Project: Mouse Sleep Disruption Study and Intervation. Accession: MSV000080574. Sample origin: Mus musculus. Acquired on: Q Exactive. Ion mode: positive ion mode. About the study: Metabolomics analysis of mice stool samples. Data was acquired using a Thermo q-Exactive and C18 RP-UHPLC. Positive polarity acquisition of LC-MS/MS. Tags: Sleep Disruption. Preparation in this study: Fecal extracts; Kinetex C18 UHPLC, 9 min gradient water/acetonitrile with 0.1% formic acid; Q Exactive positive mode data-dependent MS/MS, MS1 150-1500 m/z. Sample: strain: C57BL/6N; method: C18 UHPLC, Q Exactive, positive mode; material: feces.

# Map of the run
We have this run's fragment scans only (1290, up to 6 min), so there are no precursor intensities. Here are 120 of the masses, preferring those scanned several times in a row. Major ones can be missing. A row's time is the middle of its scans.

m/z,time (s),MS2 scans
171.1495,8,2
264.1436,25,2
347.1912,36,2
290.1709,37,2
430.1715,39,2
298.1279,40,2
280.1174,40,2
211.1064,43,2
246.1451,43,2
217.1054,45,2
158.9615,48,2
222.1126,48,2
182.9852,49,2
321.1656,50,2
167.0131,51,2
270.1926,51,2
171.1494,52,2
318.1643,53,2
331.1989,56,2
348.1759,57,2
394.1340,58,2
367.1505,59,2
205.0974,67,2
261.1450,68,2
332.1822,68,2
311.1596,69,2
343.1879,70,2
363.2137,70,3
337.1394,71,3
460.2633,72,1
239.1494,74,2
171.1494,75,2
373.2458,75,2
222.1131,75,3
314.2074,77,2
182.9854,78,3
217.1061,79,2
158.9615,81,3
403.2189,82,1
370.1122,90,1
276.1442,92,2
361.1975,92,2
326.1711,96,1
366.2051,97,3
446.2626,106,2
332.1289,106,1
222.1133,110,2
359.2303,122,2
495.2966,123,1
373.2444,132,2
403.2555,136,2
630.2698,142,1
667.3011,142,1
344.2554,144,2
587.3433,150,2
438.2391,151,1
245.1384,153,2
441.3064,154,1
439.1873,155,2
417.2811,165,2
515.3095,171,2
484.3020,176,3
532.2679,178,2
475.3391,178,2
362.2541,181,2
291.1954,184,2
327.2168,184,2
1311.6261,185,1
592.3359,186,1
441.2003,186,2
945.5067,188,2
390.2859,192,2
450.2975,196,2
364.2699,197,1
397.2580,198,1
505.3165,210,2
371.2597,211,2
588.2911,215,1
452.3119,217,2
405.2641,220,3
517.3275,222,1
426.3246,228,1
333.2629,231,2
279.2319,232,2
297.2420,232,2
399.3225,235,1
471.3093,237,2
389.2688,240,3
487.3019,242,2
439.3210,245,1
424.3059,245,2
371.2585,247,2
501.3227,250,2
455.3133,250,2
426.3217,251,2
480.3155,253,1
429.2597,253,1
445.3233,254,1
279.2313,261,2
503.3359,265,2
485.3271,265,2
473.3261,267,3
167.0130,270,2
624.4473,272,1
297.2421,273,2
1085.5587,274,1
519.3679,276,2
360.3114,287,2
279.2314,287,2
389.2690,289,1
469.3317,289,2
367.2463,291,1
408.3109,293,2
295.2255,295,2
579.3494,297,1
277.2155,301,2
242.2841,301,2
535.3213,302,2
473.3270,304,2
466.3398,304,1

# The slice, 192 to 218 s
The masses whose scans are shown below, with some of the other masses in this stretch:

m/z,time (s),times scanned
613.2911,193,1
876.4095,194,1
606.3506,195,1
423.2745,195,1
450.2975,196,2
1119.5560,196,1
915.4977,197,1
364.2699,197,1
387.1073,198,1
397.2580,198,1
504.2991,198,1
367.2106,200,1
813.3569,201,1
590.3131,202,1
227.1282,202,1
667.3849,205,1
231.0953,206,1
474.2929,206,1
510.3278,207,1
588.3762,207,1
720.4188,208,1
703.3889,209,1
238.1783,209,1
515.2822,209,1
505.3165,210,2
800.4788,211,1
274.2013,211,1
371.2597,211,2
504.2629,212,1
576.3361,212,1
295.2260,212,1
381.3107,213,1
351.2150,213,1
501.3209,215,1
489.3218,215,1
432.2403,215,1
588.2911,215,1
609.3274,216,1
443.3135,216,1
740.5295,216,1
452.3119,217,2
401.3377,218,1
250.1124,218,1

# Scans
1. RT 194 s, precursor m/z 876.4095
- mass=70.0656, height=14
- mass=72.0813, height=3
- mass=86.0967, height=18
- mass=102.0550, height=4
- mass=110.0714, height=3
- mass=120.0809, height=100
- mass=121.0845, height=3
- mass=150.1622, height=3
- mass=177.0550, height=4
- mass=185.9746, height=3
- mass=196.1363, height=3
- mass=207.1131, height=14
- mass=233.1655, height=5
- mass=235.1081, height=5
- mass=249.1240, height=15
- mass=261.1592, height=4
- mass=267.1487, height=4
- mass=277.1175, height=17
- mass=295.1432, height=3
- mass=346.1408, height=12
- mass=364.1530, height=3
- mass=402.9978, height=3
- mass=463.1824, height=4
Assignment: Ion C44H58N7O12+, likely [M+H]+ of C44H57N7O12; structure open. (p = 0.95).
Assigned peaks:
- 261.1592: C15H21N2O2+
- 249.1240: C13H17N2O3+
- 235.1081: C12H15N2O3+
- 233.1655: C14H21N2O+
- 207.1131: C11H15N2O2+
- 177.0550: C10H9O3+
- 120.0809: C8H10N+
- 86.0967: C5H12N+
- 70.0656: C4H8N+

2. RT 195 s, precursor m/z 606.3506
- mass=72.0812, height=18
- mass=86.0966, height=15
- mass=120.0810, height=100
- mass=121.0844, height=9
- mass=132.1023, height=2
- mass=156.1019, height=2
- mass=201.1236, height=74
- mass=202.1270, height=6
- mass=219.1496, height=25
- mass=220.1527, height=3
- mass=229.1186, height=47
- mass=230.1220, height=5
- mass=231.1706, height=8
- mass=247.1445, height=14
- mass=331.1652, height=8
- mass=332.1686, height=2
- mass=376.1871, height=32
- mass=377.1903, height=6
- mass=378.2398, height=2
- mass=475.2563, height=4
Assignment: Ion C30H48N5O8+, likely [M+H]+ of C30H47N5O8; structure open. (p = 0.99).
Assigned peaks:
- 475.2563: C24H35N4O6+
- 376.1871: C19H26N3O5+
- 331.1652: C18H23N2O4+
- 247.1445: C14H19N2O2+
- 231.1706: C11H23N2O3+
- 229.1186: C10H17N2O4+
- 219.1496: C13H19N2O+
- 201.1236: C9H17N2O3+
- 120.0810: C8H10N+
- 86.0966: C5H12N+
- 72.0812: C4H10N+

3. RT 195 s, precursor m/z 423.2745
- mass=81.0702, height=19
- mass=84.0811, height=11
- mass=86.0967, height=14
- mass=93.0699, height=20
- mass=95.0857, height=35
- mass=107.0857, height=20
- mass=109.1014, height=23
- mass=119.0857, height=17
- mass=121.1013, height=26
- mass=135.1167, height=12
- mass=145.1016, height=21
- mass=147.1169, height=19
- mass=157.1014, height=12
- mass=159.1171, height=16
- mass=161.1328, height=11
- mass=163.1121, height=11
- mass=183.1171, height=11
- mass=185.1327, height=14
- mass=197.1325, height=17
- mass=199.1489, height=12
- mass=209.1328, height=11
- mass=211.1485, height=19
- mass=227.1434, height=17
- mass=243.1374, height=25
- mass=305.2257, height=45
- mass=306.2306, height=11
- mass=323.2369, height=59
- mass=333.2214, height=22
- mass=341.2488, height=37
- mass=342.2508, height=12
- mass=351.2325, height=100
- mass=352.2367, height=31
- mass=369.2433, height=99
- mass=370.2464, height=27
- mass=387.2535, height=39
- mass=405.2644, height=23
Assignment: Level 4: C24H39O6+.
Assigned peaks:
- 405.2644: C24H37O5+
- 387.2535: C24H35O4+
- 369.2433: C24H33O3+
- 351.2325: C24H31O2+
- 341.2488: C23H33O2+
- 333.2214: C24H29O+
- 323.2369: C23H31O+
- 305.2257: C23H29+
- 227.1434: C16H19O+
- 211.1485: C16H19+
- 209.1328: C16H17+
- 199.1489: C15H19+
- 197.1325: C15H17+
- 185.1327: C14H17+
- 183.1171: C14H15+
- 163.1121: C11H15O+
- 161.1328: C12H17+
- 159.1171: C12H15+
- 157.1014: C12H13+
- 147.1169: C11H15+
- 145.1016: C11H13+
- 135.1167: C10H15+
- 121.1013: C9H13+
- 119.0857: C9H11+
- 109.1014: C8H13+
- 107.0857: C8H11+
- 95.0857: C7H11+
- 93.0699: C7H9+
- 81.0702: C6H9+

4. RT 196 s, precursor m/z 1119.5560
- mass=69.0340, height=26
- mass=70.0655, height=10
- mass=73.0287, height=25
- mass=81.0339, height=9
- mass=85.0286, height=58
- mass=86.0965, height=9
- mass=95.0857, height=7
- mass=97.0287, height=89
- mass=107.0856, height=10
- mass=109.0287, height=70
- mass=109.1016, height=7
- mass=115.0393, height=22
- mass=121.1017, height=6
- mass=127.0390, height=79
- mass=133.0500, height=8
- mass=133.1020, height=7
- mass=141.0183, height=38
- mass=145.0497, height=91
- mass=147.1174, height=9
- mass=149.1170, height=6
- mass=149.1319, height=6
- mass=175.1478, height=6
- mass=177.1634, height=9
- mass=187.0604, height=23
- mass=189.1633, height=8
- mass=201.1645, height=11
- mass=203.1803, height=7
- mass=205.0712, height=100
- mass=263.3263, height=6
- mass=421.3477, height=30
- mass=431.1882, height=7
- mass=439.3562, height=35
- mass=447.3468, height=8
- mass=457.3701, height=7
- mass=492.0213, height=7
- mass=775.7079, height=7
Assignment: Low-mass fragments fit 149.1319 C11H17+, 149.1170 C7H17O3+, 147.1174 C11H15+, 133.1020 C10H13+, 121.1017 C9H13+, 115.0393 C5H7O3+, 109.1016 C8H13+, 109.0287 C6H5O2+, 107.0856 C8H11+, 97.0287 C5H5O2+, 95.0857 C7H11+, 86.0965 C5H12N+, 85.0286 C4H5O2+, 81.0339 C5H5O+, 73.0287 C3H5O2+, 70.0655 C4H8N+, 69.0340 C4H5O+.

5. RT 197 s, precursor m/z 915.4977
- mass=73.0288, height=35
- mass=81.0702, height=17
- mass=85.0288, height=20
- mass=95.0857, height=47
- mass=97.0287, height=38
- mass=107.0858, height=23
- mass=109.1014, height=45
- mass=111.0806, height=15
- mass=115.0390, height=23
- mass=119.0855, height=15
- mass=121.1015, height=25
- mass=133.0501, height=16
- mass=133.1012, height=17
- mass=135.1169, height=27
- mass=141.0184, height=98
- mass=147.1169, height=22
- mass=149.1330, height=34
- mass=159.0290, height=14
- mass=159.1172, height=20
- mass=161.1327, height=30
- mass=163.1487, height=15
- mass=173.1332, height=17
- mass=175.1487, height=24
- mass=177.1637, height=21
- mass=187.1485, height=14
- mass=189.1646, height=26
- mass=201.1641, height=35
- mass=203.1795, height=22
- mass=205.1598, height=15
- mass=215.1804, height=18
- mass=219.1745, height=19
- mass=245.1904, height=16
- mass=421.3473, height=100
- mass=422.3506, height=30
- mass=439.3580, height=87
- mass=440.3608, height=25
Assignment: Ion formula C46H75O18+; adduct and structure open. (p = 0.99).
Assigned peaks:
- 439.3580: C30H47O2+
- 421.3473: C30H45O+
- 245.1904: C17H25O+
- 219.1745: C15H23O+
- 215.1804: C16H23+
- 205.1598: C14H21O+
- 203.1795: C15H23+
- 201.1641: C15H21+
- 189.1646: C14H21+
- 187.1485: C14H19+
- 177.1637: C13H21+
- 175.1487: C13H19+
- 173.1332: C13H17+
- 163.1487: C12H19+
- 161.1327: C12H17+
- 159.1172: C12H15+
- 159.0290: C6H7O5+
- 149.1330: C11H17+
- 147.1169: C11H15+
- 141.0184: C6H5O4+
- 135.1169: C10H15+
- 133.1012: C10H13+
- 133.0501: C5H9O4+
- 121.1015: C9H13+
- 119.0855: C9H11+
- 115.0390: C5H7O3+
- 111.0806: C7H11O+
- 109.1014: C8H13+
- 107.0858: C8H11+
- 97.0287: C5H5O2+
- 95.0857: C7H11+
- 85.0288: C4H5O2+
- 81.0702: C6H9+
- 73.0288: C3H5O2+

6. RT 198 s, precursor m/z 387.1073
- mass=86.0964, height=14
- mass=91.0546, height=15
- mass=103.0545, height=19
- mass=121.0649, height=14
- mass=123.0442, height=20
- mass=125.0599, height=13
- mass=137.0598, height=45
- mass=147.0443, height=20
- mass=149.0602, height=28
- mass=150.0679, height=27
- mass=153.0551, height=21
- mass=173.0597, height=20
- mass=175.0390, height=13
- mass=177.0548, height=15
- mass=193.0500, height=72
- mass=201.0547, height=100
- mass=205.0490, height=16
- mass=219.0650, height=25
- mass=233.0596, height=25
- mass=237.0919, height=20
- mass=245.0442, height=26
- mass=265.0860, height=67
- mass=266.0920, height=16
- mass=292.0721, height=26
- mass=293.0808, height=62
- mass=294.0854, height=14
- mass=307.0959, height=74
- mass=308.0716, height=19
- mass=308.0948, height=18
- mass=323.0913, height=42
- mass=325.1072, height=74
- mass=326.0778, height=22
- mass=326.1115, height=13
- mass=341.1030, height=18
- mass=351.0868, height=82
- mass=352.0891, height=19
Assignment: Formula C20H18O8 ([M+H]+), rings plus double bonds: 12. No structure assigned.
Assigned peaks:
- 351.0868: C20H15O6+
- 341.1030: C19H17O6+
- 326.0778: C18H14O6+•
- 325.1072: C19H17O5+
- 323.0913: C19H15O5+
- 307.0959: C19H15O4+
- 293.0808: C18H13O4+
- 292.0721: C18H12O4+•
- 265.0860: C17H13O3+
- 245.0442: C13H9O5+
- 237.0919: C16H13O2+
- 233.0596: C16H9O2+
- 219.0650: C12H11O4+
- 205.0490: C11H9O4+
- 201.0547: C12H9O3+
- 193.0500: C10H9O4+
- 177.0548: C10H9O3+
- 175.0390: C10H7O3+
- 173.0597: C11H9O2+
- 153.0551: C8H9O3+
- 150.0679: C9H10O2+•
- 149.0602: C9H9O2+
- 147.0443: C9H7O2+
- 137.0598: C8H9O2+
- 125.0599: C7H9O2+
- 123.0442: C7H7O2+
- 121.0649: C8H9O+
- 103.0545: C8H7+
- 91.0546: C7H7+

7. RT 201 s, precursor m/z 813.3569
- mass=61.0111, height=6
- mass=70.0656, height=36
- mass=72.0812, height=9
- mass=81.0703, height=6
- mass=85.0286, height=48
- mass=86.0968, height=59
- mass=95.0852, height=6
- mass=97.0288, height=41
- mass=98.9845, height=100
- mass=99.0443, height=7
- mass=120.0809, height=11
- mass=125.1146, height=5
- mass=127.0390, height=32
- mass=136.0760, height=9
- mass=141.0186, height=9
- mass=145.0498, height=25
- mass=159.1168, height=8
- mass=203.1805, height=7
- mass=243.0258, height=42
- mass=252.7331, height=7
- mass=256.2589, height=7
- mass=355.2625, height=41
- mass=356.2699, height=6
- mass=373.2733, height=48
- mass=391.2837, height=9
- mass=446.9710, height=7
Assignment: Low-mass fragments fit 159.1168 C12H15+, 136.0760 C8H10NO+, 120.0809 C8H10N+, 99.0443 C5H7O2+, 97.0288 C5H5O2+, 95.0852 C7H11+, 86.0968 C5H12N+, 85.0286 C4H5O2+, 81.0703 C6H9+, 72.0812 C4H10N+, 70.0656 C4H8N+. Commonly read as 86.0968 (leucine or isoleucine immonium), 70.0656 (proline immonium), though other structures fit.

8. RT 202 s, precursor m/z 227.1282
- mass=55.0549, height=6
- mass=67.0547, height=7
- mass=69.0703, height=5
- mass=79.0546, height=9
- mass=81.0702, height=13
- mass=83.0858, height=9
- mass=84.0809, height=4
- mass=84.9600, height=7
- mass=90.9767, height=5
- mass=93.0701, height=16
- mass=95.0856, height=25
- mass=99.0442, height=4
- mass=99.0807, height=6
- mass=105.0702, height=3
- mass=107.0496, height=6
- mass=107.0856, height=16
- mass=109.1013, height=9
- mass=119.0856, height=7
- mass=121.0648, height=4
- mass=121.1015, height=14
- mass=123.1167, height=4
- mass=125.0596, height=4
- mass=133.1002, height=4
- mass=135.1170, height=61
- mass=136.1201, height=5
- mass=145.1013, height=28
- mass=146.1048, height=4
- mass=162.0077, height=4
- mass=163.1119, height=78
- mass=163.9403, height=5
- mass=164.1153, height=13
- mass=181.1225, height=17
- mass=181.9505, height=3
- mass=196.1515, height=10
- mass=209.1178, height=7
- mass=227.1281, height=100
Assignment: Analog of Dodecanedioic acid (O=C(O)CCCCCCCCCCC(=O)O); mass difference -4.0313, -H4. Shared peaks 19, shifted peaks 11. So [M+H]+ of C12H18O4. The formula is firmer than the structure.
Assigned peaks:
- 227.1281: precursor
- 209.1178: C12H17O3+
- 181.1225: C11H17O2+
- 163.1119: C11H15O+
- 145.1013: C11H13+
- 135.1170: C10H15+
- 125.0596: C7H9O2+
- 123.1167: C9H15+
- 121.1015: C9H13+
- 121.0648: C8H9O+
- 119.0856: C9H11+
- 109.1013: C8H13+
- 107.0856: C8H11+
- 107.0496: C7H7O+
- 105.0702: C8H9+
- 99.0807: C6H11O+
- 95.0856: C7H11+
- 93.0701: C7H9+
- 83.0858: C6H11+
- 81.0702: C6H9+
- 79.0546: C6H7+
- 69.0703: C5H9+
- 67.0547: C5H7+
- 55.0549: C4H7+

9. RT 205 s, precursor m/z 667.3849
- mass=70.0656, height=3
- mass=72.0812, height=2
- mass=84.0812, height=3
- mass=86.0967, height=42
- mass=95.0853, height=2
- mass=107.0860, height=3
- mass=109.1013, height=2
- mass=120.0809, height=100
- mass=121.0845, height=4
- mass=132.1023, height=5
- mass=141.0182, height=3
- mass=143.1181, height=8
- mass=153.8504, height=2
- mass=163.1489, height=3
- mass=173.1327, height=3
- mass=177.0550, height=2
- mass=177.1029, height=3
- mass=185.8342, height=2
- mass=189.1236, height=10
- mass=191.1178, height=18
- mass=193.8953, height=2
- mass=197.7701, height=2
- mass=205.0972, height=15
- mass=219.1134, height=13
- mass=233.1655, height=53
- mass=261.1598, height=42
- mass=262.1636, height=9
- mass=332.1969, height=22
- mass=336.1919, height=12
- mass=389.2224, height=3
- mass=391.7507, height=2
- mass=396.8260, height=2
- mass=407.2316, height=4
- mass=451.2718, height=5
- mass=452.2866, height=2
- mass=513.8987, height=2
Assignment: Low-mass fragments fit 120.0809 C8H10N+, 86.0967 C5H12N+. Commonly read as 120.0809 (phenylalanine immonium), 86.0967 (leucine or isoleucine immonium), though other structures fit.

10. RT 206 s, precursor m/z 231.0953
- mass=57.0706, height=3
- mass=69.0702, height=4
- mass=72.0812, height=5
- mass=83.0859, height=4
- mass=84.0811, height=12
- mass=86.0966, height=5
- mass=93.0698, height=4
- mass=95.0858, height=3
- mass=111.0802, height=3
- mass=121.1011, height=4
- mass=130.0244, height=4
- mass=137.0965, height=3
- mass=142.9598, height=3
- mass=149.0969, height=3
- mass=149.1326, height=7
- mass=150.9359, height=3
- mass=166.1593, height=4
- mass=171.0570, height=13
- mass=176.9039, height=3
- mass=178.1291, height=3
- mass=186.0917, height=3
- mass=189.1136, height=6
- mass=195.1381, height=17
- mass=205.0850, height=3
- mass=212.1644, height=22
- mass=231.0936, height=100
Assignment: Low-mass fragments fit 93.0698 C7H9+, 72.0812 C4H10N+.

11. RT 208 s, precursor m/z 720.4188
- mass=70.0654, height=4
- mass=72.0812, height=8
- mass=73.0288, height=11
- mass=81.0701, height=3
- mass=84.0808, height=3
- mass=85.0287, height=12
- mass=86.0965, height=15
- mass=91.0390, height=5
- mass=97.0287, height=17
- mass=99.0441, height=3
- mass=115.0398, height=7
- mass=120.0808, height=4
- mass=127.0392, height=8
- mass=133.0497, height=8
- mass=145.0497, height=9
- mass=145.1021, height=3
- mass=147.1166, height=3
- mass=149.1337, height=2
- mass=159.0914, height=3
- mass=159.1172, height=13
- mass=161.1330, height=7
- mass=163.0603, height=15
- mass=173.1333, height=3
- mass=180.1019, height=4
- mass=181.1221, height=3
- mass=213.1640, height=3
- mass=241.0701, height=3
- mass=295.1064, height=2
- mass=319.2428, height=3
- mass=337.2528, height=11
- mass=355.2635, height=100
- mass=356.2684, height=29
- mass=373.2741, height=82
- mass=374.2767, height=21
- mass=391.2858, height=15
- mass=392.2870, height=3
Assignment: Ion C35H62NO14+, likely [M+NH4]+ of C35H58O14; structure open. (p = 0.97).
Assigned peaks:
- 391.2858: C24H39O4+
- 373.2741: C24H37O3+
- 355.2635: C24H35O2+
- 337.2528: C24H33O+
- 163.0603: C6H11O5+
- 161.1330: C12H17+
- 159.1172: C12H15+
- 145.0497: C6H9O4+
- 133.0497: C5H9O4+
- 127.0392: C6H7O3+
- 115.0398: C5H7O3+
- 97.0287: C5H5O2+
- 91.0390: C3H7O3+
- 85.0287: C4H5O2+
- 73.0288: C3H5O2+

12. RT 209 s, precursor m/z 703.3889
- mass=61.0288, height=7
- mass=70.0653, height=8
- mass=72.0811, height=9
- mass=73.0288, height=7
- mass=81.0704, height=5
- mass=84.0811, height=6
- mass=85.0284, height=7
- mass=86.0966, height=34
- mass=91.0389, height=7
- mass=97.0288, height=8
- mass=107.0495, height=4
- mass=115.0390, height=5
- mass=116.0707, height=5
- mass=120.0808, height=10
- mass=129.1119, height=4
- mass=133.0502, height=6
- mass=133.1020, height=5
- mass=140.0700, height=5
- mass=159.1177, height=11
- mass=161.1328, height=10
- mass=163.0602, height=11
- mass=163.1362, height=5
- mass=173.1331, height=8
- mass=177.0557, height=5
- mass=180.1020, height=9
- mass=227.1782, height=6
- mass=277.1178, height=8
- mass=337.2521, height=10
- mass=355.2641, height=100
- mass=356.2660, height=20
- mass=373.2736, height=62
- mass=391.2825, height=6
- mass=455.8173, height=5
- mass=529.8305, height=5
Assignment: Low-mass fragments fit 173.1331 C13H17+, 161.1328 C12H17+, 159.1177 C12H15+, 120.0808 C8H10N+, 116.0707 C5H10NO2+, 97.0288 C5H5O2+, 91.0389 C3H7O3+, 86.0966 C5H12N+, 85.0284 C4H5O2+, 84.0811 C5H10N+, 73.0288 C3H5O2+, 72.0811 C4H10N+, 70.0653 C4H8N+, 61.0288 C2H5O2+. Commonly read as 86.0966 (leucine or isoleucine immonium), though other structures fit.

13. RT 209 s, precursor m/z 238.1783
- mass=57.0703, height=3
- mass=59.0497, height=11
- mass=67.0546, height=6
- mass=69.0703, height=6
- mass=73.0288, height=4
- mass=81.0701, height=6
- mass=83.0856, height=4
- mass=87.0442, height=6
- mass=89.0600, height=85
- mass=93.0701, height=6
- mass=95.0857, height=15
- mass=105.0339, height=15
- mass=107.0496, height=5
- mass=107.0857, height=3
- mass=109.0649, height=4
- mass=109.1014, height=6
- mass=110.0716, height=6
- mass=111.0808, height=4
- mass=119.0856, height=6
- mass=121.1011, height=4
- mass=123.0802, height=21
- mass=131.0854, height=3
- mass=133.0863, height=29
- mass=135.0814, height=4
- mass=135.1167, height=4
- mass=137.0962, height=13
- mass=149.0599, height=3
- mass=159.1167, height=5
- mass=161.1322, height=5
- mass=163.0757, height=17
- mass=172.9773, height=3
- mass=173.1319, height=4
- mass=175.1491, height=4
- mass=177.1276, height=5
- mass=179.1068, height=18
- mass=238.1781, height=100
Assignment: Ion formula C12H25NNaO2+; adduct and structure open. Another ion of the same compound would help confirm this. (p = 0.94).
Assigned peaks:
- 238.1781: precursor
- 161.1322: C12H17+
- 137.0962: C9H13O+
- 135.1167: C10H15+
- 123.0802: C8H11O+
- 121.1011: C9H13+
- 119.0856: C9H11+
- 111.0808: C7H11O+
- 109.1014: C8H13+
- 109.0649: C7H9O+
- 95.0857: C7H11+
- 93.0701: C7H9+
- 87.0442: C4H7O2+
- 83.0856: C6H11+
- 81.0701: C6H9+
- 73.0288: C3H5O2+
- 69.0703: C5H9+
- 67.0546: C5H7+
- 59.0497: C3H7O+
- 57.0703: C4H9+

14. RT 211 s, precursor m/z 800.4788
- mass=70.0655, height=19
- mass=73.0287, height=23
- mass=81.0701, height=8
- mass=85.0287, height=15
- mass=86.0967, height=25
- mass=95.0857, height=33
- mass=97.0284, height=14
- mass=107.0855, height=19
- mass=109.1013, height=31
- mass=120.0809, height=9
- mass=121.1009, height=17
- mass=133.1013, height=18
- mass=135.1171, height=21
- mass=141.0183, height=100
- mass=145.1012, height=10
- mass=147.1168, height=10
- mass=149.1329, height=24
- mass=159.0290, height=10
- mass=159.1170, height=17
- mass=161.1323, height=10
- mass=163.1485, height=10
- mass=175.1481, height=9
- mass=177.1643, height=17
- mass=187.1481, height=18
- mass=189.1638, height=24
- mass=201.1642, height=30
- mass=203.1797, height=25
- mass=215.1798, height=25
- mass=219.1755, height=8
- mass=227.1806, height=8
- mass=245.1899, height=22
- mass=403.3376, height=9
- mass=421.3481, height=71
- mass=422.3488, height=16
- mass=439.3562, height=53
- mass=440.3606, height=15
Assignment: Ion formula C41H70NO14+; adduct and structure open. (p = 1.00).
Assigned peaks:
- 439.3562: C30H47O2+
- 421.3481: C30H45O+
- 403.3376: C30H43+
- 245.1899: C17H25O+
- 227.1806: C17H23+
- 219.1755: C15H23O+
- 215.1798: C16H23+
- 203.1797: C15H23+
- 201.1642: C15H21+
- 189.1638: C14H21+
- 187.1481: C14H19+
- 177.1643: C13H21+
- 175.1481: C13H19+
- 163.1485: C12H19+
- 161.1323: C12H17+
- 159.1170: C12H15+
- 159.0290: C6H7O5+
- 149.1329: C11H17+
- 147.1168: C11H15+
- 145.1012: C11H13+
- 141.0183: C6H5O4+
- 135.1171: C10H15+
- 133.1013: C10H13+
- 121.1009: C9H13+
- 109.1013: C8H13+
- 107.0855: C8H11+
- 97.0284: C5H5O2+
- 95.0857: C7H11+
- 85.0287: C4H5O2+
- 81.0701: C6H9+
- 73.0287: C3H5O2+

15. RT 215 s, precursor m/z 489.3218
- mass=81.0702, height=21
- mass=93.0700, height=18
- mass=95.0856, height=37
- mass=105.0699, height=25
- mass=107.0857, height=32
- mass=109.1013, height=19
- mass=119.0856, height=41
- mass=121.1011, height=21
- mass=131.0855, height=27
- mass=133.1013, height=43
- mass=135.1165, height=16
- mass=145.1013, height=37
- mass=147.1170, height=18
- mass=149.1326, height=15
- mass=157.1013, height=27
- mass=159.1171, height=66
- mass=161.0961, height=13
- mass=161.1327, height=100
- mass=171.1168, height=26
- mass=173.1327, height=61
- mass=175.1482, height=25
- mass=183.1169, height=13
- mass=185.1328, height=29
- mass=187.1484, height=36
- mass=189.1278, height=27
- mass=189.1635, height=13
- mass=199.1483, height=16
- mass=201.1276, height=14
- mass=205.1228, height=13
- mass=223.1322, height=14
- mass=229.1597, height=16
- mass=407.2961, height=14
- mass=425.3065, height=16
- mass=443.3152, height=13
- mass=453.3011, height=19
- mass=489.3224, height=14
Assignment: Level 3: related to the [M+H-H2O]+ ion of Arjungenin, CC1(C)CCC2(C(=O)O)CCC3(C)C(=CCC4C5(C)CC(O)C(O)C(C)(CO)C5CCC43C)C2C1O, with +O -CH2 (+1.9793 Da). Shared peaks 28, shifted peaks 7. Ion formula C29H45O6+. The formula is firmer than the structure.
Assigned peaks:
- 489.3224: precursor
- 453.3011: C29H41O4+
- 407.2961: C28H39O2+
- 229.1597: C16H21O+
- 223.1322: C13H19O3+
- 201.1276: C14H17O+
- 199.1483: C15H19+
- 189.1635: C14H21+
- 189.1278: C13H17O+
- 187.1484: C14H19+
- 185.1328: C14H17+
- 175.1482: C13H19+
- 173.1327: C13H17+
- 171.1168: C13H15+
- 161.1327: C12H17+
- 161.0961: C11H13O+
- 159.1171: C12H15+
- 157.1013: C12H13+
- 147.1170: C11H15+
- 145.1013: C11H13+
- 135.1165: C10H15+
- 133.1013: C10H13+
- 131.0855: C10H11+
- 121.1011: C9H13+
- 119.0856: C9H11+
- 109.1013: C8H13+
- 105.0699: C8H9+
- 95.0856: C7H11+
- 93.0700: C7H9+

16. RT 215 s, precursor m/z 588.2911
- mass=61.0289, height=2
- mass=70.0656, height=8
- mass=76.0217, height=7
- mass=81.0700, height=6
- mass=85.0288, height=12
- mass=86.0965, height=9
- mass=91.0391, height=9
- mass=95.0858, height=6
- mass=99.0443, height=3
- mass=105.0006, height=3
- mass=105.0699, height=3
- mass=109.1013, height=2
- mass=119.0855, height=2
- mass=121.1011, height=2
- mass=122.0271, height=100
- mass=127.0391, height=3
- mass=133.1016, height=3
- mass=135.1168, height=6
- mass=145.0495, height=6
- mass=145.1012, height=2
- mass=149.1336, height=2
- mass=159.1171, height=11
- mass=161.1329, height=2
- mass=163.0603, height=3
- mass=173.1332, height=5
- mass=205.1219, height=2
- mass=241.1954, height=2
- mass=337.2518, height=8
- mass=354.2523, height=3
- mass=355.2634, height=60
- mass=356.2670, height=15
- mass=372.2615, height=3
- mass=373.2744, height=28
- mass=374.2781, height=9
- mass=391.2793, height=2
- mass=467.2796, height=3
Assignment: Low-mass fragments fit 159.1171 C12H15+, 135.1168 C10H15+, 95.0858 C7H11+, 91.0391 C3H7O3+, 86.0965 C5H12N+, 85.0288 C4H5O2+, 81.0700 C6H9+, 70.0656 C4H8N+.

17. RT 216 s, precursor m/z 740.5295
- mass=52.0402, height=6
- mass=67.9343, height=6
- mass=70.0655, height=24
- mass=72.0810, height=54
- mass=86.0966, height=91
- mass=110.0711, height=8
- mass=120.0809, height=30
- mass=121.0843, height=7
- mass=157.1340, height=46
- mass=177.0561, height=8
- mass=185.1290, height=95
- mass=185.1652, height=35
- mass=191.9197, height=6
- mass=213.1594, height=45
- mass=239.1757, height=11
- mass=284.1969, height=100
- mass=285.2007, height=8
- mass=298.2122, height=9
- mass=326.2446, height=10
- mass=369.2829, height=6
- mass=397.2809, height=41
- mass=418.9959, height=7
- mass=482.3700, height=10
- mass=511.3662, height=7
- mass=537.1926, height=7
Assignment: Ion C37H70N7O8+, likely [M+H]+ of C37H69N7O8; structure open. (p = 0.96).
Assigned peaks:
- 511.3662: C29H51O7+
- 369.2829: C14H37N6O5+
- 326.2446: C17H32N3O3+
- 298.2122: C15H28N3O3+
- 284.1969: C14H26N3O3+
- 239.1757: C13H23N2O2+
- 213.1594: C11H21N2O2+
- 185.1652: C10H21N2O+
- 185.1290: C9H17N2O2+
- 157.1340: C8H17N2O+
- 120.0809: C8H10N+
- 110.0711: C5H8N3+
- 86.0966: C5H12N+
- 72.0810: C4H10N+
- 70.0655: C4H8N+

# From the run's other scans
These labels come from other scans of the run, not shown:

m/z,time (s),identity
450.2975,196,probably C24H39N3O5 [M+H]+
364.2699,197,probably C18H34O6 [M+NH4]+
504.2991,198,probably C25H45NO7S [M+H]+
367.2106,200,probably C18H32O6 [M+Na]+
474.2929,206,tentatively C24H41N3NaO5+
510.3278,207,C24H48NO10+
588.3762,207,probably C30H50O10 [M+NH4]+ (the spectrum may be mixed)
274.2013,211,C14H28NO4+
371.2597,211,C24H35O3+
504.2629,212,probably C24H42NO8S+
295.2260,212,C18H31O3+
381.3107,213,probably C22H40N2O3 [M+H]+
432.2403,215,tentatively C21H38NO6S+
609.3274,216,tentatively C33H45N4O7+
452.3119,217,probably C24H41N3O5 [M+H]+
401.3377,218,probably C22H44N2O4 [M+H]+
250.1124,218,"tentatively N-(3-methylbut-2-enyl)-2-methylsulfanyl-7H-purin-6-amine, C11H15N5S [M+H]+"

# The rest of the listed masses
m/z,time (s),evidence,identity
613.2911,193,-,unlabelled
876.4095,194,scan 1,probably C44H57N7O12 [M+H]+
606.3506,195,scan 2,probably C30H47N5O8 [M+H]+
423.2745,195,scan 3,C24H39O6+
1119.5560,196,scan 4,unlabelled
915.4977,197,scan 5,C46H75O18+
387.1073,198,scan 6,probably C20H18O8 [M+H]+
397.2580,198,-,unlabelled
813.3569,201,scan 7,unlabelled
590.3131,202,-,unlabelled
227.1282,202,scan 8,probably C12H18O4 [M+H]+
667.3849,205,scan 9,unlabelled
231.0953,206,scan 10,unlabelled
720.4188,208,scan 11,probably C35H58O14 [M+NH4]+
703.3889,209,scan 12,unlabelled
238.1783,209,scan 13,probably C12H25NNaO2+
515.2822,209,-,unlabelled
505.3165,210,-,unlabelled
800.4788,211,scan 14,C41H70NO14+
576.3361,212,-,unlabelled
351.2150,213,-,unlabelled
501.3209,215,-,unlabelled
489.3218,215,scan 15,C29H45O6+
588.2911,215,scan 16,unlabelled
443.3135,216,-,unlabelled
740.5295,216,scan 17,probably C37H69N7O8 [M+H]+